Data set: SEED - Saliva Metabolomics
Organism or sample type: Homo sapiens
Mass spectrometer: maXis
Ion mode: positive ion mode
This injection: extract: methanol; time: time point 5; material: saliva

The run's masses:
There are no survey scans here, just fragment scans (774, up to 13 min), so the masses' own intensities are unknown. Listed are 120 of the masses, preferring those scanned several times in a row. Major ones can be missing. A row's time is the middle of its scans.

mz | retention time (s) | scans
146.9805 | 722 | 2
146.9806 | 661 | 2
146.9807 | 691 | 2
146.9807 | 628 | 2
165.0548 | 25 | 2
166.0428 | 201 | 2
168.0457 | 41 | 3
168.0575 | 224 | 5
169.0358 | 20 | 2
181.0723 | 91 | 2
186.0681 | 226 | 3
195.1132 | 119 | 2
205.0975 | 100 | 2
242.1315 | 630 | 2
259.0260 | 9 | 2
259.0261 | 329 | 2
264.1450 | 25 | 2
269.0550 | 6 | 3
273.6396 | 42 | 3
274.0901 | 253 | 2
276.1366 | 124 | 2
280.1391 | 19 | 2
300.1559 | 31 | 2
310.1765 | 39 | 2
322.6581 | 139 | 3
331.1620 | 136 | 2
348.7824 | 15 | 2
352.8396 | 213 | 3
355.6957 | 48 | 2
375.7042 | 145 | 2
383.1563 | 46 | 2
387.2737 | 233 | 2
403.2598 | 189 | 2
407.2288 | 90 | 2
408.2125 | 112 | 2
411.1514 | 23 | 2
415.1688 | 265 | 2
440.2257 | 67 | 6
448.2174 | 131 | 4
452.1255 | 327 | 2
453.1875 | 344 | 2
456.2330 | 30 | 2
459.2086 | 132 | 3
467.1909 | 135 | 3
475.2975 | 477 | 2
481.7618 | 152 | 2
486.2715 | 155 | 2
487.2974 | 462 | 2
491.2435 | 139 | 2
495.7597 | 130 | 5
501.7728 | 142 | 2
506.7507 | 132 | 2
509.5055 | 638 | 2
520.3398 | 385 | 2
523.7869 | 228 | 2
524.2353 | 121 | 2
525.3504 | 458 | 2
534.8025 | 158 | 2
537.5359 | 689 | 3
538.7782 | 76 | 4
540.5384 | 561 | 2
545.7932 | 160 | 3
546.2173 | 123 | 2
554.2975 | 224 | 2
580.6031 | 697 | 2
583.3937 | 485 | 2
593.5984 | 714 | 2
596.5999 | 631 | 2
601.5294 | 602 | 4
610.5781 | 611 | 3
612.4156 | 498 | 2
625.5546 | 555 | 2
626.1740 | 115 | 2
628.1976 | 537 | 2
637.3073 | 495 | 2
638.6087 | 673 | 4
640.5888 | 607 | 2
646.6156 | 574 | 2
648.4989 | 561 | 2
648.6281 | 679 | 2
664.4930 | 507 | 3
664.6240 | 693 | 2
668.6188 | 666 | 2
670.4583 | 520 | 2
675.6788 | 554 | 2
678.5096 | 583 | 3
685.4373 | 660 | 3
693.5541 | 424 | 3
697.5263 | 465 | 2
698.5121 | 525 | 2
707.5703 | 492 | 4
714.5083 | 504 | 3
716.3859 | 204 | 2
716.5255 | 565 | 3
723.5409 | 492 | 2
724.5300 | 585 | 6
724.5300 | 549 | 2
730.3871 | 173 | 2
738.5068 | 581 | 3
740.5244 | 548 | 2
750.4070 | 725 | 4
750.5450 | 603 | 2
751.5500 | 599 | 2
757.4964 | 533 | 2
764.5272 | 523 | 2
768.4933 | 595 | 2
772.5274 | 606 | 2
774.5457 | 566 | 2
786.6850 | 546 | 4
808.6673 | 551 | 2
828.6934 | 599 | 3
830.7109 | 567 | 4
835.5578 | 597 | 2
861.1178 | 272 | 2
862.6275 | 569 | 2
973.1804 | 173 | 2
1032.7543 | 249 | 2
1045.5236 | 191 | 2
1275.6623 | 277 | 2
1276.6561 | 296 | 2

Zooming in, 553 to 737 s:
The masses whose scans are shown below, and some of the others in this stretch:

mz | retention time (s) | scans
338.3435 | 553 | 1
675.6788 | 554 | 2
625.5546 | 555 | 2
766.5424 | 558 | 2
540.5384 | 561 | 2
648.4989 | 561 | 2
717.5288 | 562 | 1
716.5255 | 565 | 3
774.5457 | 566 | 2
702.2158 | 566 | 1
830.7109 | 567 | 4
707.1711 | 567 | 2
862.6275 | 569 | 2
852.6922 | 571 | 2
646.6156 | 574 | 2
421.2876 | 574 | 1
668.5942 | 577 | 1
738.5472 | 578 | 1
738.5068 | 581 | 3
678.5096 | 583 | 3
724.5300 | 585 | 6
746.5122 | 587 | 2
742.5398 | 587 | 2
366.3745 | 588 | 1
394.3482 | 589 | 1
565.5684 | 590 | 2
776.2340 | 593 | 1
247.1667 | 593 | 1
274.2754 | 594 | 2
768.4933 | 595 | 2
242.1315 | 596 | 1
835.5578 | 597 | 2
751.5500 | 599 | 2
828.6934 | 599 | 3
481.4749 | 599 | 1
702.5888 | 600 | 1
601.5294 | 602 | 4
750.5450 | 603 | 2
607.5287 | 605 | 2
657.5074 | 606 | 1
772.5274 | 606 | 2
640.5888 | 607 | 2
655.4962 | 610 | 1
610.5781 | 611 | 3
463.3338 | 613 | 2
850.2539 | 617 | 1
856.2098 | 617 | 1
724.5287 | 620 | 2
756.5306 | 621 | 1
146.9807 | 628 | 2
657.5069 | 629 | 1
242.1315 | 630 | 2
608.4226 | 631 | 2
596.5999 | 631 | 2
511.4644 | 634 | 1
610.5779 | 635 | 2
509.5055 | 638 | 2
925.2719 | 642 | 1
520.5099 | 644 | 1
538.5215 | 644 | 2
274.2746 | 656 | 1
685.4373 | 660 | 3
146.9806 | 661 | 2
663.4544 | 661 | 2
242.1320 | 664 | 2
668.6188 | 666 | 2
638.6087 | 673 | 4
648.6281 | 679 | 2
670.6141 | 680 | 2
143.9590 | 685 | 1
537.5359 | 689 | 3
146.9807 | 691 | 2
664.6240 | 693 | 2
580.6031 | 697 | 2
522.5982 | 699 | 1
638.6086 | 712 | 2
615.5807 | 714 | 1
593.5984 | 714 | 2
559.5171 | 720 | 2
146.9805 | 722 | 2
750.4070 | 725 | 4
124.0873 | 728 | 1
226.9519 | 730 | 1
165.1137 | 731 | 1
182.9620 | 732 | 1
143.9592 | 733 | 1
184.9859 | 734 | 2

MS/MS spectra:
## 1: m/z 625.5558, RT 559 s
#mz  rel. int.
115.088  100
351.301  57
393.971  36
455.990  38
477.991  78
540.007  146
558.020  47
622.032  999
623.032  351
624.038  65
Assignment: Ion formula C37H73N2O5+; adduct and structure open. Some main peaks are unassigned, so the spectrum may be mixed.

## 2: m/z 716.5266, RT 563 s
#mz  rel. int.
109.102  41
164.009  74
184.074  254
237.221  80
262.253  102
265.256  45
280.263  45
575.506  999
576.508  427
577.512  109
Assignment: Ion formula C39H75NO8P+; adduct and structure open. This scan alone may not settle the call.
Fragment ions:
  m/z 575.506 C37H67O4+
  m/z 280.263 C18H34NO+
  m/z 262.253 C18H32N+
  m/z 237.221 C16H29O+
  m/z 184.074 C5H15NO4P+
  m/z 109.102 C8H13+

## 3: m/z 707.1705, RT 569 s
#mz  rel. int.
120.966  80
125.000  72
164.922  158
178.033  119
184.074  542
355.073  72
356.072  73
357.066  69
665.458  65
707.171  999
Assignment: Reads as siloxane background ion. This scan alone may not settle the call.

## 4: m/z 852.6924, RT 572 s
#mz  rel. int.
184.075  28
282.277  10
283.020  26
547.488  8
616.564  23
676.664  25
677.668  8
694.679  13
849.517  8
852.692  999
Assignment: Ion formula probably C50H95NO7P+. This scan alone may not settle the call.

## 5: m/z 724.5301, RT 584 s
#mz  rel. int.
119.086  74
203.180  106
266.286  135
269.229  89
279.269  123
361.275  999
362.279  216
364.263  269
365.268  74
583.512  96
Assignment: A weak lead: PE O-36:5, C41H74NO7P, [M+H]+.
Fragment ions:
  m/z 583.512 C39H67O3+
  m/z 361.275 C23H37O3+
  m/z 279.269 C19H35O+
  m/z 269.229 C20H29+
  m/z 266.286 C18H36N+
  m/z 203.180 C15H23+
  m/z 119.086 C9H11+

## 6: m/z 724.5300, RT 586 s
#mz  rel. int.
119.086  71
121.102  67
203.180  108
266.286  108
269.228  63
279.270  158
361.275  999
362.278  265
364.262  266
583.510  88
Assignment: A weak lead: PE O-36:5, C41H74NO7P, [M+H]+.
Fragment ions:
  m/z 583.510 C39H67O3+
  m/z 361.275 C23H37O3+
  m/z 279.270 C19H35O+
  m/z 269.228 C20H29+
  m/z 266.286 C18H36N+
  m/z 203.180 C15H23+
  m/z 121.102 C9H13+
  m/z 119.086 C9H11+

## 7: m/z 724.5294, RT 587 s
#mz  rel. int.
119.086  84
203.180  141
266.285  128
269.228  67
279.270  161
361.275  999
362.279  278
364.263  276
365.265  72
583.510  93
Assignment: A weak lead: PE O-36:5, C41H74NO7P, [M+H]+.
Fragment ions:
  m/z 583.510 C39H67O3+
  m/z 361.275 C23H37O3+
  m/z 279.270 C19H35O+
  m/z 269.228 C20H29+
  m/z 266.285 C18H36N+
  m/z 203.180 C15H23+
  m/z 119.086 C9H11+

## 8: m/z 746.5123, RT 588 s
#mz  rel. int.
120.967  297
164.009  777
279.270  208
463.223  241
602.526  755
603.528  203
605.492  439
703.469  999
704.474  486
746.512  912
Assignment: Elutes with scan 5, and together they fit one molecule, C41H74NO7P, as [M+H]+ there and [M+Na]+ here. So this ion is probably C41H74NNaO7P+.
Fragment ions:
  m/z 746.512 C41H74NNaO7P+ (precursor)
  m/z 703.469 C39H69NaO7P+ (loss of C2H5N)
  m/z 605.492 C39H66NaO3+
  m/z 463.223 C23H37NaO6P+
  m/z 279.270 C19H35O+
  m/z 164.009 C2H8NNaO4P+

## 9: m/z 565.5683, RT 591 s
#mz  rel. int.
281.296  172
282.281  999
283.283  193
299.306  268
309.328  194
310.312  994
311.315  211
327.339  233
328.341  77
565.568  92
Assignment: Likely N-[2-(hexadecanoylamino)ethyl]octadecanamide, CCCCCCCCCCCCCCCCCC(=O)NCCNC(=O)CCCCCCCCCCCCCCC or a close isomer (C36H72N2O2, [M+H]+).
Fragment ions:
  m/z 565.568 C36H73N2O2+ (precursor)
  m/z 327.339 C20H43N2O+
  m/z 310.312 C20H40NO+
  m/z 309.328 C20H41N2+
  m/z 299.306 C18H39N2O+
  m/z 282.281 C18H36NO+
  m/z 281.296 C18H37N2+

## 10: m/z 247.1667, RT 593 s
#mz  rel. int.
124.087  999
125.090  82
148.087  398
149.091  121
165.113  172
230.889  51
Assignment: Ion formula probably C12H19N6+.
Fragment ions:
  m/z 165.113 C8H13N4+ (loss of C4H6N2)
  m/z 148.087 C8H10N3+ (loss of C4H9N3)
  m/z 124.087 C6H10N3+

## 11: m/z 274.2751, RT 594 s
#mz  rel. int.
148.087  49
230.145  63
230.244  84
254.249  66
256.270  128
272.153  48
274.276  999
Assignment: Ion formula probably C16H36NO2+.

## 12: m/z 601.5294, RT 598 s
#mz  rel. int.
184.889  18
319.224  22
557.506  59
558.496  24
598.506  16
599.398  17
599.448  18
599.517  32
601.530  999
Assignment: Reads as inorganic or metal-containing ion. This scan alone may not settle the call.

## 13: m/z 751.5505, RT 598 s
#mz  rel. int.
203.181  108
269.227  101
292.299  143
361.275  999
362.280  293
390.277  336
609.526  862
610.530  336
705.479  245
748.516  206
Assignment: Ion formula probably C43H77NO7P+. What was isolated is the M+1 isotope of that ion.

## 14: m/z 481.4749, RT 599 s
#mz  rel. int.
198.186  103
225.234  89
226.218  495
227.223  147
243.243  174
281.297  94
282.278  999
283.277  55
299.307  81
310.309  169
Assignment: C30H61N2O2+; most likely C30H60N2O2 as [M+H]+. No structure assigned.

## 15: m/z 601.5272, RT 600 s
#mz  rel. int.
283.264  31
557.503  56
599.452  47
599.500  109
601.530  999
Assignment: Reads as inorganic or metal-containing ion. This scan alone may not settle the call.

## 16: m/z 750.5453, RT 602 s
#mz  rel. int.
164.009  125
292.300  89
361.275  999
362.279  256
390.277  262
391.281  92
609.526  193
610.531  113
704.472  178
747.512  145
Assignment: A weak lead: PE O-38:6, C43H76NO7P, [M+H]+.
Fragment ions:
  m/z 610.531 C37H73NO3P+
  m/z 609.526 C41H69O3+
  m/z 390.277 C20H41NO4P+
  m/z 361.275 C23H37O3+
  m/z 292.300 C20H38N+

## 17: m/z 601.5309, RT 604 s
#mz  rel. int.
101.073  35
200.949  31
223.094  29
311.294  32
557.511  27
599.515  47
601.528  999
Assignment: Reads as inorganic or metal-containing ion. This scan alone may not settle the call.

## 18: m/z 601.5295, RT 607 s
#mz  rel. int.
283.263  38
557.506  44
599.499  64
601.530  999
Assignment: Reads as inorganic or metal-containing ion. This scan alone may not settle the call.

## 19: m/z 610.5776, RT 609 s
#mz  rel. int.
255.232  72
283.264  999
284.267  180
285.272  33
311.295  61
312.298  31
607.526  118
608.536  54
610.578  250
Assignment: Ion formula probably C38H76NO4+.
Ranked candidates for C38H76NO4 [M]+:
  bis(2-hexadecanoyloxyethyl)-dimethylazanium, CCCCCCCCCCCCCCCC(=O)OCC[N+](C)(C)CCOC(=O)CCCCCCCCCCCCCCC 36%
  none of these 64%
Fragment ions:
  m/z 610.578 C38H76NO4+ (precursor)
  m/z 311.295 C20H39O2+
  m/z 283.264 C18H35O2+
  m/z 255.232 C16H31O2+

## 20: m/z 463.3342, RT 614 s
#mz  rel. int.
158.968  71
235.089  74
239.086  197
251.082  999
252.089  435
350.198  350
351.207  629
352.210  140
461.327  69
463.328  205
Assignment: Tentatively 1,4-bis(octylamino)anthracene-9,10-dione, CCCCCCCCNc1ccc(NCCCCCCCC)c2c1C(=O)c1ccccc1C2=O or a related isomer (C30H42N2O2, [M+H]+). Likely class: Anthracenes.
Ranked candidates for C30H42N2O2 [M+H]+:
  1,4-bis(octylamino)anthracene-9,10-dione, CCCCCCCCNc1ccc(NCCCCCCCC)c2c1C(=O)c1ccccc1C2=O 26%
  1,4-bis(2-ethylhexylamino)anthracene-9,10-dione, CCCCC(CC)CNc1ccc(NCC(CC)CCCC)c2c1C(=O)c1ccccc1C2=O 26%
  none of these 48%
Fragment ions:
  m/z 463.328 C30H43N2O2+ (precursor)
  m/z 351.207 C22H27N2O2+
  m/z 350.198 C22H26N2O2+•
  m/z 252.089 C15H12N2O2+•
  m/z 251.082 C15H11N2O2+
  m/z 239.086 C19H11+

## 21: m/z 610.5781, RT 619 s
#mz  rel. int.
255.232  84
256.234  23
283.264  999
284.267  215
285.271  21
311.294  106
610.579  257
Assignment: Ion formula probably C38H76NO4+.
Ranked candidates for C38H76NO4 [M]+:
  bis(2-hexadecanoyloxyethyl)-dimethylazanium, CCCCCCCCCCCCCCCC(=O)OCC[N+](C)(C)CCOC(=O)CCCCCCCCCCCCCCC 36%
  none of these 64%
Fragment ions:
  m/z 610.579 C38H76NO4+ (precursor)
  m/z 311.294 C20H39O2+
  m/z 283.264 C18H35O2+
  m/z 255.232 C16H31O2+

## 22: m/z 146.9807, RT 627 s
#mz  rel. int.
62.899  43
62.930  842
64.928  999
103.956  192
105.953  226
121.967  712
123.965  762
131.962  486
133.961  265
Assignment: Reads as inorganic or metal-containing ion.

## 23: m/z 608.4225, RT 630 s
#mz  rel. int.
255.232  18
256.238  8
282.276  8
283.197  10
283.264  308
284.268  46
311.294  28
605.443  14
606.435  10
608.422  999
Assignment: Ion formula probably C36H60NNaO3P+. Another ion of the same compound would help confirm this.

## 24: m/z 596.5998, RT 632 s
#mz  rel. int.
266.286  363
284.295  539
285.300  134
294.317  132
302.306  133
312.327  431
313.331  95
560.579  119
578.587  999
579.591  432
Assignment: A weak lead: Cer 38:0;O2, C38H77NO3, [M+H]+.
Fragment ions:
  m/z 578.587 C38H76NO2+ (loss of H2O)
  m/z 560.579 C38H74NO+ (loss of 2 H2O)
  m/z 312.327 C20H42NO+
  m/z 302.306 C18H40NO2+
  m/z 294.317 C20H40N+
  m/z 284.295 C18H38NO+
  m/z 266.286 C18H36N+

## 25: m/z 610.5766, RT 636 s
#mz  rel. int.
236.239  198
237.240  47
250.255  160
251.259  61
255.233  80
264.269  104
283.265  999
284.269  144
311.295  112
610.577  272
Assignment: Ion formula probably C38H76NO4+.
Ranked candidates for C38H76NO4 [M]+:
  bis(2-hexadecanoyloxyethyl)-dimethylazanium, CCCCCCCCCCCCCCCC(=O)OCC[N+](C)(C)CCOC(=O)CCCCCCCCCCCCCCC 36%
  none of these 64%
Fragment ions:
  m/z 610.577 C38H76NO4+ (precursor)
  m/z 311.295 C20H39O2+
  m/z 283.265 C18H35O2+
  m/z 264.269 C18H34N+
  m/z 255.233 C16H31O2+
  m/z 250.255 C17H32N+
  m/z 236.239 C16H30N+

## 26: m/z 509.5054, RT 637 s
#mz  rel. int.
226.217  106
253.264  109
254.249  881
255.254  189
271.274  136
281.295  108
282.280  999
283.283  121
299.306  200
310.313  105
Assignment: Tentatively N-[2-(tetradecanoylamino)ethyl]hexadecanamide, CCCCCCCCCCCCCCCC(=O)NCCNC(=O)CCCCCCCCCCCCC or a related isomer (C32H64N2O2, [M+H]+). Likely class: Fatty Acyls.
Fragment ions:
  m/z 310.313 C20H40NO+
  m/z 299.306 C18H39N2O+
  m/z 282.280 C18H36NO+
  m/z 281.295 C18H37N2+
  m/z 271.274 C16H35N2O+
  m/z 254.249 C16H32NO+
  m/z 253.264 C16H33N2+
  m/z 226.217 C14H28NO+

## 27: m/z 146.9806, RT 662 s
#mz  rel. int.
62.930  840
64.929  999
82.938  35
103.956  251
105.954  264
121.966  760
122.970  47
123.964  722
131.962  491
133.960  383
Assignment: Reads as inorganic or metal-containing ion.

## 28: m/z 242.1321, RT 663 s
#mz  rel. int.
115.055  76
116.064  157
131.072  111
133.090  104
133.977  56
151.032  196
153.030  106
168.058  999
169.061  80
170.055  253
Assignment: [M+H]+ of C13H20ClNO; best candidate, uncertain: threo-Dihydrobupropion, CC(NC(C)(C)C)C(O)c1cccc(Cl)c1. This scan alone may not settle the call.
Ranked candidates for C13H20ClNO [M+H]+:
  threo-Dihydrobupropion, CC(NC(C)(C)C)C(O)c1cccc(Cl)c1 52%
  none of these 48%
Fragment ions:
  m/z 168.058 C9H11ClN+ (loss of C4H10O)
  m/z 115.055 C9H7+

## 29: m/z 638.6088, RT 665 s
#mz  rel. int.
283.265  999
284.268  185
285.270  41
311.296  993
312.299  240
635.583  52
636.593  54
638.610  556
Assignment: Ion formula probably C40H80NO4+.
Fragment ions:
  m/z 638.610 C40H80NO4+ (precursor)
  m/z 311.296 C20H39O2+
  m/z 283.265 C18H35O2+

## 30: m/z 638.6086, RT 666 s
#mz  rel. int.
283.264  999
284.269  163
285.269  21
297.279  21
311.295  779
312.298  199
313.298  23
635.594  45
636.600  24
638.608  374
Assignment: Ion formula probably C40H80NO4+.
Fragment ions:
  m/z 638.608 C40H80NO4+ (precursor)
  m/z 311.295 C20H39O2+
  m/z 283.264 C18H35O2+

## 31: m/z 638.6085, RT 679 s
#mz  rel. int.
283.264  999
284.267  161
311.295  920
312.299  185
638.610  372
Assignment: Ion formula probably C40H80NO4+.
Fragment ions:
  m/z 638.610 C40H80NO4+ (precursor)
  m/z 311.295 C20H39O2+
  m/z 283.264 C18H35O2+

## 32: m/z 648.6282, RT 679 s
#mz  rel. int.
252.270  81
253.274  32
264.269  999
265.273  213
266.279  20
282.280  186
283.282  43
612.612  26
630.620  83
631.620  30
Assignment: [M+H]+ of Cer 18:1;O2/24:1, C42H81NO3 (rule-based lipid annotation). Double-bond positions are not determined.
Fragment ions:
  m/z 630.620 C42H80NO2+ (loss of H2O)
  m/z 282.280 C18H36NO+
  m/z 264.269 C18H34N+
  m/z 252.270 C17H34N+

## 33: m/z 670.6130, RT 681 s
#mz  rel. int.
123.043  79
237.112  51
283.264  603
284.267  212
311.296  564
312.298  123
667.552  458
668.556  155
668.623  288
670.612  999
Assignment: Appears at about the same time as scan 32, and together they fit one molecule, C42H81NO3, as [M+H]+ there and [M+Na]+ here. A weak lead: Cer 42:2;O2, C42H81NO3, [M+Na]+. Another ion of the same compound would help confirm this.
Fragment ions:
  m/z 670.612 C42H81NNaO3+ (precursor)
  m/z 311.296 C20H39O2+
  m/z 283.264 C18H35O2+
  m/z 123.043 C5H8NaO2+

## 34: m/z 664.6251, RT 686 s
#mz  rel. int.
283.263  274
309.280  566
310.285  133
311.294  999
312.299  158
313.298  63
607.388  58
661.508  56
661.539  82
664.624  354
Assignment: Tentative formulas, best first: C42H82NO4+, score 0.61. If C42H82NO4+: fragments: 311.294 C20H39O2+, 309.280 C20H37O2+, 283.263 C18H35O2+.

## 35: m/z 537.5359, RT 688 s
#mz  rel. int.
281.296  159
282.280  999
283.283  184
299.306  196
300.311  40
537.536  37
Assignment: Tentatively N-[2-(hexadecanoylamino)ethyl]hexadecanamide, CCCCCCCCCCCCCCCC(=O)NCCNC(=O)CCCCCCCCCCCCCCC or a related isomer (C34H68N2O2, [M+H]+). Likely class: Fatty Acyls.
Fragment ions:
  m/z 537.536 C34H69N2O2+ (precursor)
  m/z 299.306 C18H39N2O+
  m/z 282.280 C18H36NO+
  m/z 281.296 C18H37N2+

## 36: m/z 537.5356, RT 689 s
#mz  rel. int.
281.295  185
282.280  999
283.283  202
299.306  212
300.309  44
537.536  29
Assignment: Tentatively N-[2-(hexadecanoylamino)ethyl]hexadecanamide, CCCCCCCCCCCCCCCC(=O)NCCNC(=O)CCCCCCCCCCCCCCC or a related isomer (C34H68N2O2, [M+H]+). Likely class: Fatty Acyls.
Fragment ions:
  m/z 537.536 C34H69N2O2+ (precursor)
  m/z 299.306 C18H39N2O+
  m/z 282.280 C18H36NO+
  m/z 281.295 C18H37N2+

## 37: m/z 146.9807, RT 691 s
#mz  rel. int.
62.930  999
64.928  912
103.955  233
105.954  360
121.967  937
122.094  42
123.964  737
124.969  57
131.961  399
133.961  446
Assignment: Reads as inorganic or metal-containing ion.

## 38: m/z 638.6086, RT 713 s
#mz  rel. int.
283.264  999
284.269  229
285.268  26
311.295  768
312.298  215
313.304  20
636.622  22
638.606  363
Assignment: Ion formula probably C40H80NO4+.
Fragment ions:
  m/z 638.606 C40H80NO4+ (precursor)
  m/z 311.295 C20H39O2+
  m/z 283.264 C18H35O2+

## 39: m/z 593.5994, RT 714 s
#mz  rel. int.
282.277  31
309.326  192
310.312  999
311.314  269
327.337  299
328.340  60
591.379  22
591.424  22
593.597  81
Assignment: Likely CCCCCCCCCCCCCCCCCC(=O)NCCNC(=O)CCCCCCCCCCCCCCCCC or a close isomer (C38H76N2O2, [M+H]+). Likely class: Fatty Acyls.
Fragment ions:
  m/z 593.597 C38H77N2O2+ (precursor)
  m/z 327.337 C20H43N2O+
  m/z 310.312 C20H40NO+
  m/z 309.326 C20H41N2+

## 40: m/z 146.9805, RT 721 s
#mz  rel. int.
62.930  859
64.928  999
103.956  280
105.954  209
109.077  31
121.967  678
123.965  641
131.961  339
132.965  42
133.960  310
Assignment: Reads as inorganic or metal-containing ion.

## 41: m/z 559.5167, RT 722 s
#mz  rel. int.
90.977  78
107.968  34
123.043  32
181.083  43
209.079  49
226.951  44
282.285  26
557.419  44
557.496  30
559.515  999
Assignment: Ion formula C34H68N2NaO2+; adduct and structure open. Another ion of the same compound would help confirm this.

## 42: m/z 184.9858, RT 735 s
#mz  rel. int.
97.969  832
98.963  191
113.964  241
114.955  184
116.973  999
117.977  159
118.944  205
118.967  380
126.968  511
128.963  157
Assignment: Reads as inorganic or metal-containing ion.

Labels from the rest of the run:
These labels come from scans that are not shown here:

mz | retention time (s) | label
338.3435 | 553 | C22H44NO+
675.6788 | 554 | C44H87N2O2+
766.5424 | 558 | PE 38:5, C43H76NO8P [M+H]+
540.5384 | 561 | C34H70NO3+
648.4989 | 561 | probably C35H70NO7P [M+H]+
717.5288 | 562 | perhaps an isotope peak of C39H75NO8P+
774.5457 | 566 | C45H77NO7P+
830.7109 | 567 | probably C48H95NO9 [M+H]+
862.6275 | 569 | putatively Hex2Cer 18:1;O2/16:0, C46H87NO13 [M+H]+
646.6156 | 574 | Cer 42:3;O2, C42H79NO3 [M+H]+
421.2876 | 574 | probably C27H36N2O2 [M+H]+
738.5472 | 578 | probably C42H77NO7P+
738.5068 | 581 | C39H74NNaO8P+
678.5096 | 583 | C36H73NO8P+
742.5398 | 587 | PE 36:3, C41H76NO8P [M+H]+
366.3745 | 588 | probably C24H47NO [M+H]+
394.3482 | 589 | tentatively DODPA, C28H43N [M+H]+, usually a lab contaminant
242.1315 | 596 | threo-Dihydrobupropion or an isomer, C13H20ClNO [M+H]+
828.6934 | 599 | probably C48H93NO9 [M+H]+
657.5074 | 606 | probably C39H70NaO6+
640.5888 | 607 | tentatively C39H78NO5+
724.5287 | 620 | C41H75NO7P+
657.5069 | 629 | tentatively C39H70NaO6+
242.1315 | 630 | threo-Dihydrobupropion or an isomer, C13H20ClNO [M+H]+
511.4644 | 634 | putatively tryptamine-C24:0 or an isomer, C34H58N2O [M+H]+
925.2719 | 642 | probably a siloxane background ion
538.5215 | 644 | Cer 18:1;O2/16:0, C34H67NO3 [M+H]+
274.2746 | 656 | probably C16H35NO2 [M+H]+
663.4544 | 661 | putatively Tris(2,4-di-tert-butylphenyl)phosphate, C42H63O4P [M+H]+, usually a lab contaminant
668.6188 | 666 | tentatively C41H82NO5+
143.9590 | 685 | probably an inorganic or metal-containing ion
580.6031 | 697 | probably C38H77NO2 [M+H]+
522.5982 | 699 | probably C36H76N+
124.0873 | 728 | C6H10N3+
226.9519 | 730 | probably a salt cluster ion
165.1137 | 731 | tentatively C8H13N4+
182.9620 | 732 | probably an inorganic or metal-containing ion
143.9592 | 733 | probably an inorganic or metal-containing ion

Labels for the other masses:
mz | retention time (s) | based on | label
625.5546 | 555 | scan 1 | probably C37H73N2O5+ (the spectrum may be mixed)
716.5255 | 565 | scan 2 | probably C39H75NO8P+
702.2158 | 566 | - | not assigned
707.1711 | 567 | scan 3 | probably a siloxane background ion
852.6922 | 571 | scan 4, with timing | tentatively C50H95NO7P+, though it may just be [M+Na]+ of the molecule that gives 830.7109 (C48H95NO9)
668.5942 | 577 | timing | probably [M+Na]+ of the molecule that gives 646.6156 (Cer 42:3;O2)
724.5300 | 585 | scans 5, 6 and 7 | tentatively PE O-36:5, C41H74NO7P [M+H]+
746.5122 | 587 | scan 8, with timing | probably [M+Na]+ of the molecule that gives 724.5300 (tentatively PE O-36:5)
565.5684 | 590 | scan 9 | likely N-[2-(hexadecanoylamino)ethyl]octadecanamide or an isomer, C36H72N2O2 [M+H]+, usually a lab contaminant
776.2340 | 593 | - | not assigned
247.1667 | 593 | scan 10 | tentatively C12H19N6+
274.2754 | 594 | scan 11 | tentatively C16H36NO2+
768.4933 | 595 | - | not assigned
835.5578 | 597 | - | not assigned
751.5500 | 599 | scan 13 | perhaps an isotope peak of C43H77NO7P+
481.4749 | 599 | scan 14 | probably C30H60N2O2 [M+H]+
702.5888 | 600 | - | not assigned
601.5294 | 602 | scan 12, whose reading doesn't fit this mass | not assigned
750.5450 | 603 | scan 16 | tentatively PE O-38:6, C43H76NO7P [M+H]+
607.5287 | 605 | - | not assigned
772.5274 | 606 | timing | probably [M+Na]+ of the molecule that gives 750.5450 (tentatively PE O-38:6)
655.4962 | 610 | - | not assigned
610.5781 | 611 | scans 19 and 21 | tentatively C38H76NO4+
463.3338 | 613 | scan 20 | tentatively 1,4-bis(octylamino)anthracene-9,10-dione or an isomer, C30H42N2O2 [M+H]+, usually a lab contaminant
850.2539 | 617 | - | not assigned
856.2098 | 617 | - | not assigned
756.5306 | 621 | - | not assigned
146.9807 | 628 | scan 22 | probably an inorganic or metal-containing ion
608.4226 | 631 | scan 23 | tentatively C36H60NNaO3P+
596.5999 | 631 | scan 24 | tentatively Cer 38:0;O2, C38H77NO3 [M+H]+
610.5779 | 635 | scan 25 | tentatively C38H76NO4+
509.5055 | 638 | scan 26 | tentatively N-[2-(tetradecanoylamino)ethyl]hexadecanamide or an isomer, C32H64N2O2 [M+H]+, usually a lab contaminant
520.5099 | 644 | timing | probably [M+H-H2O]+ of the molecule that gives 538.5215 (Cer 18:1;O2/16:0)
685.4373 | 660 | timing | probably [M+Na]+ of the molecule that gives 663.4544 (putatively Tris(2,4-di-tert-butylphenyl)phosphate), usually a lab contaminant
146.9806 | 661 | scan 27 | probably an inorganic or metal-containing ion
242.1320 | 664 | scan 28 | tentatively threo-Dihydrobupropion, C13H20ClNO [M+H]+
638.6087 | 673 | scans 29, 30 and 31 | tentatively C40H80NO4+
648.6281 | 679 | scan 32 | Cer 18:1;O2/24:1, C42H81NO3 [M+H]+
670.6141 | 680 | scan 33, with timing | probably [M+Na]+ of the molecule that gives 648.6281 (Cer 18:1;O2/24:1)
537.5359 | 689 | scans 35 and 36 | tentatively N-[2-(hexadecanoylamino)ethyl]hexadecanamide or an isomer, C34H68N2O2 [M+H]+, usually a lab contaminant
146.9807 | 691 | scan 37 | probably an inorganic or metal-containing ion
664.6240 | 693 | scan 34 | not assigned
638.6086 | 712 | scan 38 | tentatively C40H80NO4+
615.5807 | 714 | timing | probably [M+Na]+ of the molecule that gives 593.5984 (C38H76N2O2), usually a lab contaminant
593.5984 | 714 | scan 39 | likely CCCCCCCCCCCCCCCCCC(=O)NCCNC(=O)CCCCCCCCCCCCCCCCC or an isomer, C38H76N2O2 [M+H]+, usually a lab contaminant
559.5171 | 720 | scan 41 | probably C34H68N2NaO2+
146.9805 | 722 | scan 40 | probably an inorganic or metal-containing ion
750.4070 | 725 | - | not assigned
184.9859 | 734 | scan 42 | probably an inorganic or metal-containing ion

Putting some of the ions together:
- At 574 s, 2 masses probably come from one molecule, Cer 42:3;O2 (C42H79NO3): 646.6156 [M+H]+ and 668.5942 [M+Na]+.
- At 585 s, 2 masses probably come from one molecule, tentatively PE O-36:5 (C41H74NO7P): 724.5300 [M+H]+ and 746.5122 [M+Na]+.
- At 603 s, 2 masses probably come from one molecule, tentatively PE O-38:6 (C43H76NO7P): 750.5450 [M+H]+ and 772.5274 [M+Na]+.
- At 644 s, 2 masses probably come from one molecule, Cer 18:1;O2/16:0 (C34H67NO3): 538.5215 [M+H]+ and 520.5099 [M+H-H2O]+.
- At 661 s, 2 masses probably come from one molecule, putatively Tris(2,4-di-tert-butylphenyl)phosphate (C42H63O4P), usually a lab contaminant: 663.4544 [M+H]+ and 685.4373 [M+Na]+.
- At 679 s, 2 masses probably come from one molecule, Cer 18:1;O2/24:1 (C42H81NO3): 648.6281 [M+H]+ and 670.6141 [M+Na]+.
- At 714 s, 2 masses probably come from one molecule, likely CCCCCCCCCCCCCCCCCC(=O)NCCNC(=O)CCCCCCCCCCCCCCCCC or an isomer (C38H76N2O2), usually a lab contaminant: 593.5984 [M+H]+ and 615.5807 [M+Na]+.